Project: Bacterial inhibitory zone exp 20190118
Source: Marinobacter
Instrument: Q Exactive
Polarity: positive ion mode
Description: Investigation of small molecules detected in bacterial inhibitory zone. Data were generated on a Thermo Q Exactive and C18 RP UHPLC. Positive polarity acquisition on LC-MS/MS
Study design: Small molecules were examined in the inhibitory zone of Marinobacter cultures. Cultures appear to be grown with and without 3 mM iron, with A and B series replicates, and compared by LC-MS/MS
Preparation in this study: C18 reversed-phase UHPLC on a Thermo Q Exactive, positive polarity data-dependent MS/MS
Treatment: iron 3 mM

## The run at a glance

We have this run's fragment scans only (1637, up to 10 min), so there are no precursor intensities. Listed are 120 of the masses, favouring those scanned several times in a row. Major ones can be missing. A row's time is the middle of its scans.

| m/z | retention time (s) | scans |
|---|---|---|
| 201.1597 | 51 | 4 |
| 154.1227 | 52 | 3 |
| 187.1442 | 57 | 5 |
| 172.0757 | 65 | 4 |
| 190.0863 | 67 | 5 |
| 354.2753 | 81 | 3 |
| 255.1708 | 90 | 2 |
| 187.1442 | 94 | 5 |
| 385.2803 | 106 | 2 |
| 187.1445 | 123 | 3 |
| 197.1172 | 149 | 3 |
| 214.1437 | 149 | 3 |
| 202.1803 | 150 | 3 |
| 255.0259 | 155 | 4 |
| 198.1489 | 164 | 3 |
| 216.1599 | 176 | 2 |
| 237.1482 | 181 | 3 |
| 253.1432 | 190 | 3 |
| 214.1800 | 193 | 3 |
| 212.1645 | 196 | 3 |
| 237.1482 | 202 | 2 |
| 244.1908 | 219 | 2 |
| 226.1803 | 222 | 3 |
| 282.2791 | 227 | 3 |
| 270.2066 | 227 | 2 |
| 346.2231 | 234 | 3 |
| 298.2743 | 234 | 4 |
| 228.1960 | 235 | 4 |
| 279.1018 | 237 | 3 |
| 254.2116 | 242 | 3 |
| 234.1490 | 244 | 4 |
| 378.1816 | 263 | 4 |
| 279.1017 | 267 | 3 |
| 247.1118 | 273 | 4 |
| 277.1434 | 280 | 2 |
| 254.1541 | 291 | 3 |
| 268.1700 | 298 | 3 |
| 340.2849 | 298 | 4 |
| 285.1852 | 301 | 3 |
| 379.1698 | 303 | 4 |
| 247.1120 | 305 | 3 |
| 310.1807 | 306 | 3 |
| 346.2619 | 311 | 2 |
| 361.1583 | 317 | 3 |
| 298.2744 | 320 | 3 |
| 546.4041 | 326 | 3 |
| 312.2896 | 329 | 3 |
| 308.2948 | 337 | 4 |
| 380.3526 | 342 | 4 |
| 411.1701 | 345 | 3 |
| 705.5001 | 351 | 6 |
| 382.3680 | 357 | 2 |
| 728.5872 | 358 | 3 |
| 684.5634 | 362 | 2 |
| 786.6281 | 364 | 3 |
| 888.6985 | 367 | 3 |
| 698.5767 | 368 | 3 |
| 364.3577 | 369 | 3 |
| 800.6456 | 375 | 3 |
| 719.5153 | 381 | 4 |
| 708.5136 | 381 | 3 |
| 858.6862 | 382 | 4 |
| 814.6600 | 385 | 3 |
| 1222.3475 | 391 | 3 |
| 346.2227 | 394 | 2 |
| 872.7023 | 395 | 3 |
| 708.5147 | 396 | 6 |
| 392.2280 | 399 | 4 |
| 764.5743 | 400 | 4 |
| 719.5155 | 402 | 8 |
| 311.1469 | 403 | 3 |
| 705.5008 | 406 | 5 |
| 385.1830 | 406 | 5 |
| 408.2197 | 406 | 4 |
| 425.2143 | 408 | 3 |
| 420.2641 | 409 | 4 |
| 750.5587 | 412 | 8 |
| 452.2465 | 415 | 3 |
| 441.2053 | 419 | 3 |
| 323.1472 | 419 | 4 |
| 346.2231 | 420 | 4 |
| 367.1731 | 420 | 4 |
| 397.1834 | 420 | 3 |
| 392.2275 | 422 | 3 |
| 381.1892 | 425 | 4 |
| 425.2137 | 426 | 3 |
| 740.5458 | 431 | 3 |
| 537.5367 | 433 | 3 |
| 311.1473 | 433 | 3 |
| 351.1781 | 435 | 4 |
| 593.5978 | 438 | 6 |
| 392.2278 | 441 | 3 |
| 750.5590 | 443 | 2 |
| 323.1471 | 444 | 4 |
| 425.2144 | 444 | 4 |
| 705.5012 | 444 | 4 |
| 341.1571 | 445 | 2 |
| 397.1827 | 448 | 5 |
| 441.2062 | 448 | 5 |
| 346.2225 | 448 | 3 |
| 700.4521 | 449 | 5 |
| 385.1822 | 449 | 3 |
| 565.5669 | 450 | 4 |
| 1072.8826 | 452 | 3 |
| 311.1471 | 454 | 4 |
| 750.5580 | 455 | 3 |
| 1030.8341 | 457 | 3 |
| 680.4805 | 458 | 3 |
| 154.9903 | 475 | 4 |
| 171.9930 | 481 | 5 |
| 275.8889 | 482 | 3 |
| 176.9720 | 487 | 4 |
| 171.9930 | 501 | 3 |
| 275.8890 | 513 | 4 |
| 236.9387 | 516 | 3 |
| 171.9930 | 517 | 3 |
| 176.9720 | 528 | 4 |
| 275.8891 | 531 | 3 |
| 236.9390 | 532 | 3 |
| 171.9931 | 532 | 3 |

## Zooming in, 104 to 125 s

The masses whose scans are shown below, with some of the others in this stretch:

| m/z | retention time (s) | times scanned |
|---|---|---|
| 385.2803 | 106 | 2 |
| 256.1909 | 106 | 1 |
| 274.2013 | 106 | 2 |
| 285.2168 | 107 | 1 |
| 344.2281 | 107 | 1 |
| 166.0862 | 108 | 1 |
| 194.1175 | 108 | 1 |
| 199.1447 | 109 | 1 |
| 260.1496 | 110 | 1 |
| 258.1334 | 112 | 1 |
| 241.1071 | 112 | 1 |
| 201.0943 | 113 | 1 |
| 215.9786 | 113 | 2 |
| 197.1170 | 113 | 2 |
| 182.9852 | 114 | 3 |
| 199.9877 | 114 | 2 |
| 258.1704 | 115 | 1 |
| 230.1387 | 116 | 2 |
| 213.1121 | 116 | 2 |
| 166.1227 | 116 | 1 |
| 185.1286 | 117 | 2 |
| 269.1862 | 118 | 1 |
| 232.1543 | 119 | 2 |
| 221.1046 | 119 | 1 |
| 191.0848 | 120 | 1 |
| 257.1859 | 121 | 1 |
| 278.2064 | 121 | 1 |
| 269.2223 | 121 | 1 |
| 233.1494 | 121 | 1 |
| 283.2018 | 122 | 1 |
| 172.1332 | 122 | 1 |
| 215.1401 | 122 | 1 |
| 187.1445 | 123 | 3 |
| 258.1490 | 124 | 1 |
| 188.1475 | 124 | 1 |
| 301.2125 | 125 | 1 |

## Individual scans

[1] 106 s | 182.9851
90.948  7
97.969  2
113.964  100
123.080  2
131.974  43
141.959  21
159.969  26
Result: Reads as inorganic or metal-containing ion.

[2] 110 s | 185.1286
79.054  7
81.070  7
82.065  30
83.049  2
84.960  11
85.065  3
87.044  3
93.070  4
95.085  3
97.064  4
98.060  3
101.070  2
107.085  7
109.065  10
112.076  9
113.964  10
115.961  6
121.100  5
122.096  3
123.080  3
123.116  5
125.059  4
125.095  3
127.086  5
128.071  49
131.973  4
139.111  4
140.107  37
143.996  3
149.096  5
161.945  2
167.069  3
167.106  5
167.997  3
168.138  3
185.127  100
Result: Assigned product ions: 140.107 C8H14NO+, 128.071 C6H10NO2+, 82.065 C5H8N+. Composition C9H17N2O2+; not identified further.

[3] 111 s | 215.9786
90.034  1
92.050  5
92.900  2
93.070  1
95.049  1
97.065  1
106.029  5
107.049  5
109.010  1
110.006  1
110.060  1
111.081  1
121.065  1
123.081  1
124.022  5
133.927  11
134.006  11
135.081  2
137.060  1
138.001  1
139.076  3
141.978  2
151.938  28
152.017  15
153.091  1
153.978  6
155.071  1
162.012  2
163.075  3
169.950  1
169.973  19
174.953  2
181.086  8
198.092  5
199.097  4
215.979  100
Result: Losses from the precursor: CH2O2 to 169.973. Assigned ions: 169.973 C6H4NOS2+, 153.978 C6H4NS2+, 152.017 C7H6NOS+, 134.006 C7H4NS+, 106.029 C6H4NO+, 92.050 C6H6N+. Composition C7H6NO3S2+; not identified further.

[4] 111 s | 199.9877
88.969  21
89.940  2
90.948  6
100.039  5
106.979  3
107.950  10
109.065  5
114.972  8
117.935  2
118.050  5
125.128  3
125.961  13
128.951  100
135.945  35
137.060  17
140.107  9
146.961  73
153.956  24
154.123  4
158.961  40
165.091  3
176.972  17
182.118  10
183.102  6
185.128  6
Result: Reads as inorganic or metal-containing ion.

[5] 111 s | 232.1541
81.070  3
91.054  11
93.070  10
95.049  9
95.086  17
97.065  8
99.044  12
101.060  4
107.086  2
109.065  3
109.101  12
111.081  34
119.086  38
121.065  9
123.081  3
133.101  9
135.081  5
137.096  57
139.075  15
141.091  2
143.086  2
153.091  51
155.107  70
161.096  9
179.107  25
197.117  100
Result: Fragments: 197.117 C11H17O3+, 155.107 C9H15O2+, 137.096 C9H13O+. Best ion formula, uncertain: C11H22NO4+.

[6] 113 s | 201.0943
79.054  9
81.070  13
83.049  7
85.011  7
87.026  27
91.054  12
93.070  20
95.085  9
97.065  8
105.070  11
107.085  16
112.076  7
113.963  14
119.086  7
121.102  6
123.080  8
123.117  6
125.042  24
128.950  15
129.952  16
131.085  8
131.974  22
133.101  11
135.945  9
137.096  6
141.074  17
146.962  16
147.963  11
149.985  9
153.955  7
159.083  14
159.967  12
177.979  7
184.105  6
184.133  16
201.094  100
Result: Losses from the precursor: C2H2O to 159.083, C2H4O2 to 141.074. Best ion formula, uncertain: C10H17O2S+.

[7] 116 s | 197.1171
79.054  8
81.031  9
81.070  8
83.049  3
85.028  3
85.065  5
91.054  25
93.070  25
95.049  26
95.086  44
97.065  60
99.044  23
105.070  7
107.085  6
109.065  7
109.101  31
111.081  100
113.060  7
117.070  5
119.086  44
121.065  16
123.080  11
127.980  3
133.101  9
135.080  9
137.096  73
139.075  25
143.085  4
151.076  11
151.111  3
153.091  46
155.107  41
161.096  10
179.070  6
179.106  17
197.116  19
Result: Assigned product ions: 137.096 C9H13O+, 111.081 C7H11O+. Composition C11H17O3+; not identified further.

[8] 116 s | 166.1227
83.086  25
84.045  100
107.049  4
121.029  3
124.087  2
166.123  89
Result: Composition C10H16NO+; not identified further.

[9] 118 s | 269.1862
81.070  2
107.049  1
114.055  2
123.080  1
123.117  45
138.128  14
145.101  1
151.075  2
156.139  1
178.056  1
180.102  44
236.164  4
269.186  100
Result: Composition C14H25N2O3+; not identified further. A better scan would help confirm this.

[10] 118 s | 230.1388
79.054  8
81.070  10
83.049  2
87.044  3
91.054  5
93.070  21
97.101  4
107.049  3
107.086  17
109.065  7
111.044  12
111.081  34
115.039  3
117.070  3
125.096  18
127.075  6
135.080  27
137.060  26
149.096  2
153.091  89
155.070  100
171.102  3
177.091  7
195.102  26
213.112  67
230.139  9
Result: Peaks explained: 213.112 C11H17O4+, 155.070 C8H11O3+, 153.091 C9H13O2+. Likely formula C11H16O4 ([M+NH4]+, ion C11H20NO4+).

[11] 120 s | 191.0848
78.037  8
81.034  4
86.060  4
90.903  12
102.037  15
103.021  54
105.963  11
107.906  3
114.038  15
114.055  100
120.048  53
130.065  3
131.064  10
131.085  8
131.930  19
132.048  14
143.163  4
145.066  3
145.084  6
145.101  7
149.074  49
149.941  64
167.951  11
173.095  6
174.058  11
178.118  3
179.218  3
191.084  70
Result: Losses from the precursor: NH3 to 174.058, C2H2O to 149.074. Fragments: 149.074 C5H13N2OS+, 120.048 C4H10NOS+, 114.055 C5H8NO2+, 114.038 C5H8NS+, 103.021 C4H7OS+, 102.037 C4H8NS+. Likely formula C7H14N2O2S ([M+H]+, ion C7H15N2O2S+). Class: Carboxylic acids and derivatives.
Possible structures for C7H14N2O2S [M+H]+ (probability): 0.38 S-[2-(3-aminopropanoylamino)ethyl] ethanethioate, CC(=O)SCCNC(=O)CCN; 0.04 CC(=O)NCCC(=O)SCCN (in silico); 0.58 none of these

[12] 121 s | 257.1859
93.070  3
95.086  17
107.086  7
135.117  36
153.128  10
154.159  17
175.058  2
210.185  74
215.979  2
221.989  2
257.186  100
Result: Best ion formula, uncertain: C13H25N2O3+.

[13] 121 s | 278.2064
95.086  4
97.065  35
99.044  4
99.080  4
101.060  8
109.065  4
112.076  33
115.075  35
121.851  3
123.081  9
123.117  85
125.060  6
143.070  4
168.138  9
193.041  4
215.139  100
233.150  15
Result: Losses from the precursor: C2H7N to 233.150. Candidate ion formulas, none certain: C12H28N3O4+, score 0.11. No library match.

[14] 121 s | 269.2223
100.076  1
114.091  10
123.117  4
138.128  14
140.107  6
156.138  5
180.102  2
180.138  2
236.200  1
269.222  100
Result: Assigned ions: 180.138 C11H18NO+, 156.138 C9H18NO+, 140.107 C8H14NO+, 138.128 C9H16N+, 123.117 C9H15+, 114.091 C6H12NO+. Best ion formula, uncertain: C15H29N2O2+.
Possible structures for C15H28N2O2 [M+H]+ (probability): 0.36 1-(1-hydroxy-2,2,6,6-tetramethylpiperidin-4-yl)azepan-2-one, CC1(C)CC(N2CCCCCC2=O)CC(C)(C)N1O; 0.09 CC1CCCC(=O)N1C1CC(C)(C)N(O)C(C)(C)C1; 0.55 none of these

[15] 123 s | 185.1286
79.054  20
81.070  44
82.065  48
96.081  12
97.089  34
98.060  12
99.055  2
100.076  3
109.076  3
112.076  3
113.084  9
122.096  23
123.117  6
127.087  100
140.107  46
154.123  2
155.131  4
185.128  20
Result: Losses from the precursor: CH3NO to 140.107. Assigned product ions: 140.107 C8H14NO+, 127.087 C6H11N2O+, 82.065 C5H8N+, 81.070 C6H9+. Likely formula C9H16N2O2 ([M+H]+, ion C9H17N2O2+).

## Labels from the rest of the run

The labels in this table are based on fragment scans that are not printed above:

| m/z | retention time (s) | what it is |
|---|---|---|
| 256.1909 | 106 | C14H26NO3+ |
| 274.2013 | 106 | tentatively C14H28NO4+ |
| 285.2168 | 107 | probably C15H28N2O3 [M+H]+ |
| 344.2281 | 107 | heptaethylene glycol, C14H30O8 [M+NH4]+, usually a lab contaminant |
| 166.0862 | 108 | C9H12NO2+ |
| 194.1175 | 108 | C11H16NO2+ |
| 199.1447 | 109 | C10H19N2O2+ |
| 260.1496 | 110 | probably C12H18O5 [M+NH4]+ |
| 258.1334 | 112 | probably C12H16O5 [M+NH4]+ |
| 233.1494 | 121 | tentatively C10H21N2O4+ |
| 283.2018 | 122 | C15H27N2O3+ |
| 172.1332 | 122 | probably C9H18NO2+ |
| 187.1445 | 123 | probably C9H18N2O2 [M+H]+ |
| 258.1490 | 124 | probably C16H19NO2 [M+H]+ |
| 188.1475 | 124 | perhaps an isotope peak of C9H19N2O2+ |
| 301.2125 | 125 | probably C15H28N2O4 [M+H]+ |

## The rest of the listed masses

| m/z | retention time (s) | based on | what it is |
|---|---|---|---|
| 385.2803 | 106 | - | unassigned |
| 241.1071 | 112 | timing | probably [M+H]+ of the molecule that gives 258.1334 (C12H16O5) |
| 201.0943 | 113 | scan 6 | tentatively C10H17O2S+ |
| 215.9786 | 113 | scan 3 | C7H6NO3S2+ |
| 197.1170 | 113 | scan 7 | C11H17O3+ |
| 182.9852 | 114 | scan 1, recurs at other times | probably an inorganic or metal-containing ion (perhaps background, or a peak's tail) |
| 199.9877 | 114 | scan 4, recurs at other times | probably an inorganic or metal-containing ion (perhaps background, or a peak's tail) |
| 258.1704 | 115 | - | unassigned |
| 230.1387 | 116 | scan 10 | probably C11H16O4 [M+NH4]+ |
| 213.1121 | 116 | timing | probably [M+H]+ of the molecule that gives 230.1387 (C11H16O4) |
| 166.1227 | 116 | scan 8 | C10H16NO+ |
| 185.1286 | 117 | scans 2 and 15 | probably C9H16N2O2 [M+H]+ |
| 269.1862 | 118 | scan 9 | probably C14H25N2O3+ |
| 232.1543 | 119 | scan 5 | tentatively C11H22NO4+ |
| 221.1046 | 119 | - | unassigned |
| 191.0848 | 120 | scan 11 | probably C7H14N2O2S [M+H]+ |
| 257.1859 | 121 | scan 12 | tentatively C13H25N2O3+ |
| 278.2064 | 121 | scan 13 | unassigned |
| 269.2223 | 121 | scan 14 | tentatively C15H29N2O2+ |
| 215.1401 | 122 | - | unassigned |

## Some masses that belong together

- At 112 s, 2 masses probably come from one molecule, C12H16O5: 258.1334 [M+NH4]+ and 241.1071 [M+H]+.
- At 116 s, 2 masses probably come from one molecule, C11H16O4: 230.1387 [M+NH4]+ and 213.1121 [M+H]+.